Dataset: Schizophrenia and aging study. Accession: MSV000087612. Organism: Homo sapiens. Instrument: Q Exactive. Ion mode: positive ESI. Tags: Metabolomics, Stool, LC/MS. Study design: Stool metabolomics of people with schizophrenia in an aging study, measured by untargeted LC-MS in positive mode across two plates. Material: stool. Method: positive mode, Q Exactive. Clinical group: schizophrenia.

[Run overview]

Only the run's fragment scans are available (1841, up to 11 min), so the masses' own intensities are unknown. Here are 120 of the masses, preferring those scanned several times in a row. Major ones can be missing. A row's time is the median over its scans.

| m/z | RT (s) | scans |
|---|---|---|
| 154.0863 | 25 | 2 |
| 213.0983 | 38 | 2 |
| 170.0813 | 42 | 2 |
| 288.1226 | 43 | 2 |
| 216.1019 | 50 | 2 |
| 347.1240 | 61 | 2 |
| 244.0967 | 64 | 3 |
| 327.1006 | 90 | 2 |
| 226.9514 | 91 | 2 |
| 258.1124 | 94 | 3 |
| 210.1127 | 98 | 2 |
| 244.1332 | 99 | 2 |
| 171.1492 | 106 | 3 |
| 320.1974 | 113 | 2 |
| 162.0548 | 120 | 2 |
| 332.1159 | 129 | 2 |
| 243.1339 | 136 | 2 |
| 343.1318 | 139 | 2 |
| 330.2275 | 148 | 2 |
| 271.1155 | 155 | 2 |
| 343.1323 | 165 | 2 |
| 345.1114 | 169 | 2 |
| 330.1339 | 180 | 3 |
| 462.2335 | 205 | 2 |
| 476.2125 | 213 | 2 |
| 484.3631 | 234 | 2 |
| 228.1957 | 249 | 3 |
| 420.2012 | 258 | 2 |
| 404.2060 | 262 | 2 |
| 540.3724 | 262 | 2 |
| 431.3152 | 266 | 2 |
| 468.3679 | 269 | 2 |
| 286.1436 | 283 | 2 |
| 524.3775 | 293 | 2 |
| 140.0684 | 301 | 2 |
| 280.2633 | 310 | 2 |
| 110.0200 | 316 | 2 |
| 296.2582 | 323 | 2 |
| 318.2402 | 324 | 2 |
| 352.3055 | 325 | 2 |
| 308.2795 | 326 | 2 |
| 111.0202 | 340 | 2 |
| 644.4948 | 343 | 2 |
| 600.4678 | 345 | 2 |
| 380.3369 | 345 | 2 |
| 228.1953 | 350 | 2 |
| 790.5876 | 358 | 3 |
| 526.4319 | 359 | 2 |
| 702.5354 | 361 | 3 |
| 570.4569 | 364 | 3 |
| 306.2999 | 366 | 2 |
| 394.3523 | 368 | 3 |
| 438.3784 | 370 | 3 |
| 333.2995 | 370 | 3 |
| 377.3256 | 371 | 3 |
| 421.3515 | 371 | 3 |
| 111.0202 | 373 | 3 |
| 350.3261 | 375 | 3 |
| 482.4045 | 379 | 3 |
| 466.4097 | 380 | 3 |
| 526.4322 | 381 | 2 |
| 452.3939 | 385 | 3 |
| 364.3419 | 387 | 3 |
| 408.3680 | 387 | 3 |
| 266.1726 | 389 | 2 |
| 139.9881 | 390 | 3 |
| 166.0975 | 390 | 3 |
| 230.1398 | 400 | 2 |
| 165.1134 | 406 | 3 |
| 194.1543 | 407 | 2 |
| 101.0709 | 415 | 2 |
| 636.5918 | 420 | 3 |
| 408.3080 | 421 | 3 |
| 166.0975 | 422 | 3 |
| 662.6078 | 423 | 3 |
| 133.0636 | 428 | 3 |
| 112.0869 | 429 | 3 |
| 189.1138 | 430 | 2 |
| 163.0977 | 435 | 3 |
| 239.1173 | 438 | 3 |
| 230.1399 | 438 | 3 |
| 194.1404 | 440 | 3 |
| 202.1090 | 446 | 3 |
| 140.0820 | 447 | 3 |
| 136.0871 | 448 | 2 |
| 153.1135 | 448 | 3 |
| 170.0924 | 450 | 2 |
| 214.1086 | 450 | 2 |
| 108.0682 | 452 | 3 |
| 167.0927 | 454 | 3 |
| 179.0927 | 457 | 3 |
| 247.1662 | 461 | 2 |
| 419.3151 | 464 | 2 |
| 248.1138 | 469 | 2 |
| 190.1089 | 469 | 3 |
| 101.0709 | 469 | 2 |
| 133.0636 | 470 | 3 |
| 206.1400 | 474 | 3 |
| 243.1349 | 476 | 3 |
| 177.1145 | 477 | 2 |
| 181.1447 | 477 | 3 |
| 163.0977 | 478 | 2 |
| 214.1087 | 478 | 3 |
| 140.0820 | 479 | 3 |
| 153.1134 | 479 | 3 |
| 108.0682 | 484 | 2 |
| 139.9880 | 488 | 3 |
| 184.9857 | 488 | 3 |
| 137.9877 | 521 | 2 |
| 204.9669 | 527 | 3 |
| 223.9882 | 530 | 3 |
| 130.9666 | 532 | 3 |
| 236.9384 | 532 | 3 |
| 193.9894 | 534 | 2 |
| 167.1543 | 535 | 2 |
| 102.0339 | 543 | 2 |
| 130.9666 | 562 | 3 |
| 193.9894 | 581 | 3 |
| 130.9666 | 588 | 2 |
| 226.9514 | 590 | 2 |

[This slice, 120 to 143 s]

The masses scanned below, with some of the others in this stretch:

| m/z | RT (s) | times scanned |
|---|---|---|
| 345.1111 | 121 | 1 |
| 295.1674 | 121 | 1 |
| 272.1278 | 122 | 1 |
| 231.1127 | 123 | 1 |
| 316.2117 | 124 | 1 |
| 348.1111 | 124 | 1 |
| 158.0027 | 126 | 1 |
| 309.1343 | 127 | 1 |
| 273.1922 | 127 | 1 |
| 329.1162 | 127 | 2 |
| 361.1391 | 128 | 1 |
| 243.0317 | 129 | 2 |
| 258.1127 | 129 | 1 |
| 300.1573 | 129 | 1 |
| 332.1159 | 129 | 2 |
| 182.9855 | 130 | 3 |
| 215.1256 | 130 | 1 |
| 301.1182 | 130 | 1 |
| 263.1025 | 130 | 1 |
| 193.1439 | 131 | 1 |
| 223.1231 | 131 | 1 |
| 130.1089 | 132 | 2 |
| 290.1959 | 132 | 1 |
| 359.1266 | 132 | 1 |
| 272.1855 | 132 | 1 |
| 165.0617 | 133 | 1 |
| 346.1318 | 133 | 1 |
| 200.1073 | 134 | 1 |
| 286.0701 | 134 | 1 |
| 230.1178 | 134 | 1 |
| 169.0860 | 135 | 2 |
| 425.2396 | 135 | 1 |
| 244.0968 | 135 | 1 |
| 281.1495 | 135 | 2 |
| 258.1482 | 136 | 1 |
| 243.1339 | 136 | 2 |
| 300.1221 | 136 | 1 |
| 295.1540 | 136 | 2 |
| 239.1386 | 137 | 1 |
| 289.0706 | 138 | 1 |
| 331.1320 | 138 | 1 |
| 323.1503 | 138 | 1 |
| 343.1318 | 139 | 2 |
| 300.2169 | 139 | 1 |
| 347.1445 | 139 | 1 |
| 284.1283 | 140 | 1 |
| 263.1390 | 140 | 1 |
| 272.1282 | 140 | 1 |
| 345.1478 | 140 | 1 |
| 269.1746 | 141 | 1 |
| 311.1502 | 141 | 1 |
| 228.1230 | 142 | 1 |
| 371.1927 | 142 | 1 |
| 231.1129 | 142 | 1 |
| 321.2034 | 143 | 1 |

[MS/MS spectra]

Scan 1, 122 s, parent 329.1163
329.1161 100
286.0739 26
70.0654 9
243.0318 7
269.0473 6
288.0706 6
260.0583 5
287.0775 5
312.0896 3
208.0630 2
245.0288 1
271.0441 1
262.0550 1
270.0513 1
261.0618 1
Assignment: Ion C17H18ClN4O+, likely [M+H]+ of C17H17ClN4O; structure open. Class: Benzodiazepines.
Fragment ions: 329.1161 = precursor | 312.0896 = C17H15ClN3O+ loss of NH3 | 286.0739 = C15H13ClN3O+ loss of C2H5N | 269.0473 = C15H10ClN2O+ loss of C2H8N2 | 260.0583 = C13H11ClN3O+ loss of C4H7N | 243.0318 = C13H8ClN2O+ loss of C4H10N2 | 208.0630 = C10H11ClN3+ loss of C7H7NO | 70.0654 = C4H8N+

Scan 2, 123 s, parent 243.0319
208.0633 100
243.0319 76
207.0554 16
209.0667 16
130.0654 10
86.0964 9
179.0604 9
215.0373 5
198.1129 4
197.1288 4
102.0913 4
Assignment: Ion C13H8ClN2O+, likely [M+H]+ of C13H7ClN2O; structure open.
Chance of each structure: 8% Oc1c2c(n3cccc13)=c1c(Cl)cccc1=N2 as [M+H]+ | 4% 3-chloro-2-(4-hydroxyphenyl)-2H-indazol-5-ol, Oc1ccc(-n2nc3ccc(O)cc3c2Cl)cc1 as [M+H-H2O]+ | 88% other
Fragment ions: 243.0319 = precursor | 215.0373 = C12H8ClN2+ loss of CO | 208.0633 = C13H8N2O+• | 207.0554 = C13H7N2O+ loss of HCl | 179.0604 = C12H7N2+ loss of CHClO

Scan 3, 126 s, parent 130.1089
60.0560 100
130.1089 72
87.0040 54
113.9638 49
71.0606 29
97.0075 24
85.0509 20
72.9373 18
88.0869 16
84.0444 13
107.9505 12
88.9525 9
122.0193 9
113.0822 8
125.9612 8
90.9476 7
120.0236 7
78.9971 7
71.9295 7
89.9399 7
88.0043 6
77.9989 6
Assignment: Ion C4H12N5+, likely [M+H]+ of C4H11N5; structure open.

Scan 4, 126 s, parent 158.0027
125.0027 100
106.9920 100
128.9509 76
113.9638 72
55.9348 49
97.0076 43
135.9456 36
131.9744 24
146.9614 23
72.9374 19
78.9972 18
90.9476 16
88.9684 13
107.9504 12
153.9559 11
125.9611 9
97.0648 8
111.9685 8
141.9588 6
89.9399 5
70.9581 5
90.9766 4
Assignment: Likely iron adduct ion: FeC5H10O2+. A better scan would help confirm this.

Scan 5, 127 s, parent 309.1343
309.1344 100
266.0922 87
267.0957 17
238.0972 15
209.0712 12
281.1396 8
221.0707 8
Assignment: Ion C17H17N4O2+, likely [M+H]+ of C17H16N4O2; structure open.
Fragment ions: 309.1344 = precursor | 281.1396 = C16H17N4O+ loss of CO | 266.0922 = C15H12N3O2+ loss of C2H5N | 238.0972 = C14H12N3O+ loss of C3H5NO | 221.0707 = C14H9N2O+ loss of C3H8N2O | 209.0712 = C13H9N2O+ loss of C4H8N2O

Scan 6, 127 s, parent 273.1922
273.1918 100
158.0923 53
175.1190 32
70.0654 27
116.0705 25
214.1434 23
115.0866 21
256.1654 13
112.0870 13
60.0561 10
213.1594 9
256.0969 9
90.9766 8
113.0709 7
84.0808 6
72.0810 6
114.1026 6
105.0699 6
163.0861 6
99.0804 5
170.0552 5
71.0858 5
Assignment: [M+H]+ of C12H24N4O3. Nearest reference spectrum Arg-C6:0, CCCCCC(=O)NC(CCCNC(=N)N)C(=O)O; the fit is partial, so an isomer is as likely.
Fragment ions: 273.1918 = precursor | 256.1654 = C12H22N3O3+ loss of NH3 | 214.1434 = C11H20NO3+ loss of CH5N3 | 213.1594 = C11H21N2O2+ loss of CH4N2O | 175.1190 = C6H15N4O2+ loss of C6H10O | 158.0923 = C6H12N3O2+ loss of C6H13NO | 116.0705 = C5H10NO2+ loss of C7H15N3O | 115.0866 = C5H11N2O+ loss of C7H14N2O2 | 114.1026 = C5H12N3+ loss of C7H13NO3 | 113.0709 = C5H9N2O+ loss of C7H16N2O2 | 112.0870 = C5H10N3+ loss of C7H15NO3 | 99.0804 = C6H11O+ loss of C6H14N4O2 | 72.0810 = C4H10N+ | 71.0858 = C5H11+ | 70.0654 = C4H8N+

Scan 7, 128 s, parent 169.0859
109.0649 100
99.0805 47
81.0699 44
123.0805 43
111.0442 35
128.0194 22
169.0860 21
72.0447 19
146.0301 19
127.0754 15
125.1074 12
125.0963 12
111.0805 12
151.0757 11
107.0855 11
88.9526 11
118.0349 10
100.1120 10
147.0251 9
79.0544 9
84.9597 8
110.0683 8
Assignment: Ion C9H13O3+, likely [M+H]+ of C9H12O3; structure open.
Chance of each structure for C9H12O3 [M+H]+: 13% 3-methyl-2-(3-oxobutyl)-2H-furan-5-one, CC(=O)CCC1OC(=O)C=C1C | 5% 3,5-dimethyl-5-(2-oxopropyl)furan-2-one, CC(=O)CC1(C)C=C(C)C(=O)O1 | 4% CC(=O)CCC1=C(C)COC1=O (in silico) | 78% other
Fragment ions: 169.0860 = precursor | 151.0757 = C9H11O2+ loss of H2O | 127.0754 = C7H11O2+ loss of C2H2O | 125.0963 = C8H13O+ loss of CO2 | 123.0805 = C8H11O+ loss of CH2O2 | 111.0805 = C7H11O+ loss of C2H2O2 | 111.0442 = C6H7O2+ loss of C3H6O | 109.0649 = C7H9O+ loss of C2H4O2 | 107.0855 = C8H11+ loss of CH2O3 | 99.0805 = C6H11O+ loss of C3H2O2 | 81.0699 = C6H9+ loss of C3H4O3 | 79.0544 = C6H7+ loss of C3H6O3

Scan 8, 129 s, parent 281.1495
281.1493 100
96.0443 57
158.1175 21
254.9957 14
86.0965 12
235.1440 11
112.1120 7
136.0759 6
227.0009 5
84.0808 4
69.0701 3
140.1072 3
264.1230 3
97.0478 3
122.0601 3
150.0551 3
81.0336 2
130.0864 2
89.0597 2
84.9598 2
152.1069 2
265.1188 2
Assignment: [M+H]+ of C14H20N2O4; a weak lead is 3-methyl-2-(2-pyridin-3-yloxypropanoylamino)pentanoic acid, CCC(C)C(NC(=O)C(C)Oc1cccnc1)C(=O)O or something close to it. Class: Carboxylic acids and derivatives.
Fragment ions: 281.1493 = precursor | 264.1230 = C14H18NO4+ loss of NH3 | 235.1440 = C13H19N2O2+ loss of CH2O2 | 158.1175 = C8H16NO2+ loss of C6H5NO2 | 150.0551 = C8H8NO2+ loss of C6H13NO2 | 140.1072 = C8H14NO+ loss of C6H7NO3 | 136.0759 = C8H10NO+ loss of C6H11NO3 | 122.0601 = C7H8NO+ loss of C7H13NO3 | 112.1120 = C7H14N+ loss of C7H7NO4 | 96.0443 = C5H6NO+ loss of C9H15NO3 | 86.0965 = C5H12N+ loss of C9H9NO4 | 84.0808 = C5H10N+ loss of C9H11NO4 | 81.0336 = C5H5O+ | 69.0701 = C5H9+

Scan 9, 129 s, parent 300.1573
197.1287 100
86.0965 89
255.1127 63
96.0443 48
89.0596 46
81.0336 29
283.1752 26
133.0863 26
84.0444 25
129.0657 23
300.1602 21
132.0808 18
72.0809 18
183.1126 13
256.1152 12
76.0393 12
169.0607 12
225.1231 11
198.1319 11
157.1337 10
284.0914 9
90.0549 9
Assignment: Fragments with one fitting formula: 169.0607 C7H9N2O3+, 157.1337 C8H17N2O+, 133.0863 C6H13O3+, 132.0808 C9H10N+, 96.0443 C5H6NO+, 90.0549 C3H8NO2+, 89.0596 C4H9O2+, 86.0965 C5H12N+, 84.0444 C4H6NO+, 81.0336 C5H5O+, 76.0393 C2H6NO2+, 72.0809 C4H10N+. No formula scored well. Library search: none.

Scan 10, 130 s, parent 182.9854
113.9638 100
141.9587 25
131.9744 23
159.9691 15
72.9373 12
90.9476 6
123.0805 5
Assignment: Reads as inorganic or metal-containing ion.

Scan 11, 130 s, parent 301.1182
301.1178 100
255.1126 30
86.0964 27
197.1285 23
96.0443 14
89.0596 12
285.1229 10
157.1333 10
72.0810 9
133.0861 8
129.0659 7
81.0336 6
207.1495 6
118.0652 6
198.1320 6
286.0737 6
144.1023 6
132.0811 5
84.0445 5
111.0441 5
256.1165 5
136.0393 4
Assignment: Ion C16H17N2O4+, likely [M+H]+ of C16H16N2O4; structure open.

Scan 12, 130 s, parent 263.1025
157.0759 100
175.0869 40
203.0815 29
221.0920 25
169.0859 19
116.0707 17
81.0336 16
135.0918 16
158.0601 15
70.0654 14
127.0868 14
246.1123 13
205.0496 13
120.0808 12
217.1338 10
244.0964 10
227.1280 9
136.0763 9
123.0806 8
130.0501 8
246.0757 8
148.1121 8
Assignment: Ion C13H15N2O4+, likely [M+H]+ of C13H14N2O4; structure open.
Fragment ions: 246.0757 = C13H12NO4+ loss of NH3 | 221.0920 = C11H13N2O3+ loss of C2H2O | 205.0496 = C11H9O4+ loss of C2H6N2 | 203.0815 = C11H11N2O2+ loss of C2H4O2 | 175.0869 = C10H11N2O+ loss of C3H4O3 | 169.0859 = C9H13O3+ loss of C4H2N2O | 158.0601 = C10H8NO+ loss of C3H7NO3 | 157.0759 = C10H9N2+ loss of C3H6O4 | 148.1121 = C10H14N+ loss of C3HNO4 | 136.0763 = C8H10NO+ loss of C5H5NO3 | 135.0918 = C8H11N2+ loss of C5H4O4 | 130.0501 = C5H8NO3+ loss of C8H7NO | 127.0868 = C6H11N2O+ loss of C7H4O3 | 123.0806 = C8H11O+ loss of C5H4N2O3 | 120.0808 = C8H10N+ loss of C5H5NO4 | 116.0707 = C5H10NO2+ loss of C8H5NO2 | 81.0336 = C5H5O+ loss of C8H10N2O3 | 70.0654 = C4H8N+ loss of C9H7NO4

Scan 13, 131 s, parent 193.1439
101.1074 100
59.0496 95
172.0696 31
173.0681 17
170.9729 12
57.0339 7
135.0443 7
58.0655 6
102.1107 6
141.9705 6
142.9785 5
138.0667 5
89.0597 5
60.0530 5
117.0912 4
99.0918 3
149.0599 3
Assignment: The ion is C9H21O4+. A better scan would help confirm this. Much of the strong signal is not assigned to this ion.

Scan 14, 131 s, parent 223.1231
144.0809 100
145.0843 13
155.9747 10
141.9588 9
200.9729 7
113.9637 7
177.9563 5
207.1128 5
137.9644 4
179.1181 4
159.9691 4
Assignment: Fragments with one fitting formula: 144.0809 C10H10N+. Formula candidates: C15H15N2+ 0.10. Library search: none.

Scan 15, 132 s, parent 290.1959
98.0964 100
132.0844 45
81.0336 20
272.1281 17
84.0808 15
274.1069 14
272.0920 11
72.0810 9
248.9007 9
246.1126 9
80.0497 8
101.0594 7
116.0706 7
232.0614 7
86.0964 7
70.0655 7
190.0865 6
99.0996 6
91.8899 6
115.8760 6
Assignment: Ion formula probably C14H28NO5+.
Fragment ions: 116.0706 = C5H10NO2+ loss of C9H18O3 | 101.0594 = C5H9O2+ loss of C9H19NO3 | 98.0964 = C6H12N+ loss of C8H16O5 | 86.0964 = C5H12N+ | 84.0808 = C5H10N+ | 81.0336 = C5H5O+ | 80.0497 = C5H6N+ | 72.0810 = C4H10N+ | 70.0655 = C4H8N+

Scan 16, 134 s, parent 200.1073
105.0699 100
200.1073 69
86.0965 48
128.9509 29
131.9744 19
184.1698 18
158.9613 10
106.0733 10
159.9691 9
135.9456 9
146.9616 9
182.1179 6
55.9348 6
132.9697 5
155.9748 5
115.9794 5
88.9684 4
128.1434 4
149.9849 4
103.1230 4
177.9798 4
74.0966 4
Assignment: Ion formula probably C13H14NO+.

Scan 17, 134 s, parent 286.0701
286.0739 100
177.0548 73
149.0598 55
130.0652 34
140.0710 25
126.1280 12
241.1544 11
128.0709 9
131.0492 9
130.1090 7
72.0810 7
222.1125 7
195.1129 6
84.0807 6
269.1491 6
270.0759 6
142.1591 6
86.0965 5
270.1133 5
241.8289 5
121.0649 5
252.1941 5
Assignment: Fragments with one fitting formula: 140.0710 C7H10NO2+, 130.0652 C9H8N+, 128.0709 C6H10NO2+, 121.0649 C8H9O+, 86.0965 C5H12N+, 84.0807 C5H10N+, 72.0810 C4H10N+. Formula candidates: C15H12NO5+ 0.18. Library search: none.

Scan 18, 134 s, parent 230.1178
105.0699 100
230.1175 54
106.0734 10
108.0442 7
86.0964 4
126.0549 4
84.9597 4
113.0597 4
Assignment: Ion formula probably C14H16NO2+.
Fragment ions: 230.1175 = precursor | 126.0549 = C6H8NO2+ loss of C8H8 | 108.0442 = C6H6NO+ loss of C8H10O | 105.0699 = C8H9+ loss of C6H7NO2

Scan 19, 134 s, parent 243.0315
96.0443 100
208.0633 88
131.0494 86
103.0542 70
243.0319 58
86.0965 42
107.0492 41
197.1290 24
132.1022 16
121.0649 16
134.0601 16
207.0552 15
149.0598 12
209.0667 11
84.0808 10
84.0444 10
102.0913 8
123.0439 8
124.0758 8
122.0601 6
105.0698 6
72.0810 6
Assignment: Ion formula probably C13H8ClN2O+. A better scan would help confirm this.

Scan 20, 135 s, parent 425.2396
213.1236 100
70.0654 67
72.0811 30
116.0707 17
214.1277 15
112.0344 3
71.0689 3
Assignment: The ion is C20H33N4O6+. Class: Polypeptides.
Fragment ions: 213.1236 = C10H17N2O3+ | 116.0707 = C5H10NO2+ | 72.0811 = C4H10N+ | 70.0654 = C4H8N+

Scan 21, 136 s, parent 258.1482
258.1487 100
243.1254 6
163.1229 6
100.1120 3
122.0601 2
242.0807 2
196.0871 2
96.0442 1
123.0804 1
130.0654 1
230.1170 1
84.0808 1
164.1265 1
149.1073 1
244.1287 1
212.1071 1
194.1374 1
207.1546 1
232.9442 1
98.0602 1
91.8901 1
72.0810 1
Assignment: Mass differences fit C2H4 to 230.1170, C2H6O to 212.1071. Fragments with one fitting formula: 163.1229 C10H15N2+, 149.1073 C9H13N2+, 130.0654 C9H8N+, 123.0804 C8H11O+, 122.0601 C7H8NO+, 100.1120 C6H14N+, 98.0602 C5H8NO+, 96.0442 C5H6NO+, 84.0808 C5H10N+, 72.0810 C4H10N+. No formula scored well. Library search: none.

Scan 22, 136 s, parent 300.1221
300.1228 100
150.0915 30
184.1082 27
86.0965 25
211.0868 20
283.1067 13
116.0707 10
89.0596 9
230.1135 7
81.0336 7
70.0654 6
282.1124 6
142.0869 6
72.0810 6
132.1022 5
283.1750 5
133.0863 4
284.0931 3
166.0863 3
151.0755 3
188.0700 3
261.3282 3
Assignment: Mass differences fit H2O to 282.1124. Fragments with one fitting formula: 151.0755 C9H11O2+, 150.0915 C9H12NO+, 142.0869 C7H12NO2+, 133.0863 C6H13O3+, 132.1022 C6H14NO2+, 116.0707 C5H10NO2+, 89.0596 C4H9O2+, 86.0965 C5H12N+, 81.0336 C5H5O+, 72.0810 C4H10N+, 70.0654 C4H8N+. No formula scored well. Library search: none.

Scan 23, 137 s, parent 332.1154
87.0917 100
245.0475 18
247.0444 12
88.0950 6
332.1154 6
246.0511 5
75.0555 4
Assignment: Formula candidates: C17H19ClN3O2+ 0.71. Top candidate: [M+H]+ of C17H18ClN3O2. Under C17H19ClN3O2+: assigned ions: 245.0475 C13H10ClN2O+, 87.0917 C4H11N2+. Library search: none.

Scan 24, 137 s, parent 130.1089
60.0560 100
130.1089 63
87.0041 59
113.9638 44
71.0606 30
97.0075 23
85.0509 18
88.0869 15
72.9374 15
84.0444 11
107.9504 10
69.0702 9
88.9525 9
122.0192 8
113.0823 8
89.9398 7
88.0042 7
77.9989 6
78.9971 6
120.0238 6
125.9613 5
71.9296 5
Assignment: Ion C4H12N5+, likely [M+H]+ of C4H11N5; structure open.
Fragment ions: 130.1089 = precursor | 113.0823 = C4H9N4+ loss of NH3 | 88.0869 = C3H10N3+ loss of CH2N2 | 71.0606 = C3H7N2+ loss of CH5N3

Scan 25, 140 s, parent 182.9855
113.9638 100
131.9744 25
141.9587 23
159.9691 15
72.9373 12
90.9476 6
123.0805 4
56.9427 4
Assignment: Reads as inorganic or metal-containing ion.

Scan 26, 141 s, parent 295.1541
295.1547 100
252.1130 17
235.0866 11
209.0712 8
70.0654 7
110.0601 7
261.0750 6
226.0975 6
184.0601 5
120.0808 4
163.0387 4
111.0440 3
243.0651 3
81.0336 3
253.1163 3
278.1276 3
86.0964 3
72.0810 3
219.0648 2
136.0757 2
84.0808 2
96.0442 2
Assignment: Mass differences fit NH3 to 278.1276. Fragments with one fitting formula: 136.0757 C8H10NO+, 120.0808 C8H10N+, 111.0440 C6H7O2+, 110.0601 C6H8NO+, 96.0442 C5H6NO+, 86.0964 C5H12N+, 84.0808 C5H10N+, 81.0336 C5H5O+, 72.0810 C4H10N+, 70.0654 C4H8N+. No formula scored well. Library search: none.

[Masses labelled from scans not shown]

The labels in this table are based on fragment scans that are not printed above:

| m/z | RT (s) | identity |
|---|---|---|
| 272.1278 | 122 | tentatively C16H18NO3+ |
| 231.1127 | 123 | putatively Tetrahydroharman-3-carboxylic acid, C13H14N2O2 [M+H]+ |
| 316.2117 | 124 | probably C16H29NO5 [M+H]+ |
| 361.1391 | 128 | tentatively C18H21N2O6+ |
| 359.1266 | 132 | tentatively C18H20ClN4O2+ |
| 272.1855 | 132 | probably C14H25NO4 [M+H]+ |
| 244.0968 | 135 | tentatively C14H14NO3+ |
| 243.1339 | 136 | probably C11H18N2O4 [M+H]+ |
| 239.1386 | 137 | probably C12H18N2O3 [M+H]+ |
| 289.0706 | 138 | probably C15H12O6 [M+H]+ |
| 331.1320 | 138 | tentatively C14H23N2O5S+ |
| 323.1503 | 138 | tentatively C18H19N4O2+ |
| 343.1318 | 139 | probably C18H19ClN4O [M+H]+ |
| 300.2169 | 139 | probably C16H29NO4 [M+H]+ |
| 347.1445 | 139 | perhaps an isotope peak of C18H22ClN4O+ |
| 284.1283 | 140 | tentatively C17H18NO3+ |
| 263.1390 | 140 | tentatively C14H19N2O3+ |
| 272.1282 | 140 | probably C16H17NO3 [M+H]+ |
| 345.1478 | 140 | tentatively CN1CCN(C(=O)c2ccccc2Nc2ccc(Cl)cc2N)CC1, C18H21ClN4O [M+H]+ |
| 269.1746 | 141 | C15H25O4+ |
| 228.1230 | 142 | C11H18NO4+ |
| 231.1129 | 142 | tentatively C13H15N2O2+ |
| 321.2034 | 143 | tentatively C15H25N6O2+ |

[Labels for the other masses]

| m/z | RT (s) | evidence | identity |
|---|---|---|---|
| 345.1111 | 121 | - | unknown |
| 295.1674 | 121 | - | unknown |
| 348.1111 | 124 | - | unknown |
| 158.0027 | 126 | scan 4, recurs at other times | probably an iron adduct ion (perhaps background, or a peak's tail) |
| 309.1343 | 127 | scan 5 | probably C17H16N4O2 [M+H]+ |
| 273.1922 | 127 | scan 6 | tentatively Arg-C6:0 or an isomer, C12H24N4O3 [M+H]+ |
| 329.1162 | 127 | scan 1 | probably C17H17ClN4O [M+H]+ |
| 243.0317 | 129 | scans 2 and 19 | probably C13H7ClN2O [M+H]+ |
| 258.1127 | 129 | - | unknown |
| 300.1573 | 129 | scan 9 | unknown |
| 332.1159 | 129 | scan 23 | unknown |
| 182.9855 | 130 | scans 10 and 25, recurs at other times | probably an inorganic or metal-containing ion (perhaps background, or a peak's tail) |
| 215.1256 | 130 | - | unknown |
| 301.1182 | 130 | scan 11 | probably C16H16N2O4 [M+H]+ |
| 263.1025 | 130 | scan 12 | probably C13H14N2O4 [M+H]+ |
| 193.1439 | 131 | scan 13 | probably C9H21O4+ (the spectrum may be mixed) |
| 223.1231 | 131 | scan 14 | unknown |
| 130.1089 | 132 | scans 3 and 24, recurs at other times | probably C4H11N5 [M+H]+ (perhaps background, or a peak's tail) |
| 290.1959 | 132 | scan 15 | tentatively C14H28NO5+ |
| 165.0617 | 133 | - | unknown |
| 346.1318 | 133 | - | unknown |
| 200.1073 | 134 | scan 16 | tentatively C13H14NO+ |
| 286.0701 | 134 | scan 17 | unknown |
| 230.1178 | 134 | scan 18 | tentatively C14H16NO2+ |
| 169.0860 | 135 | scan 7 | probably C9H12O3 [M+H]+ |
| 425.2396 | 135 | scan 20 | C20H33N4O6+ |
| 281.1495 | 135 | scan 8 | tentatively 3-methyl-2-(2-pyridin-3-yloxypropanoylamino)pentanoic acid or an isomer, C14H20N2O4 [M+H]+ |
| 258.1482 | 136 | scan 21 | unknown |
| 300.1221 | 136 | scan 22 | unknown |
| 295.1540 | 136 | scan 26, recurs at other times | unknown (perhaps background, or a peak's tail) |
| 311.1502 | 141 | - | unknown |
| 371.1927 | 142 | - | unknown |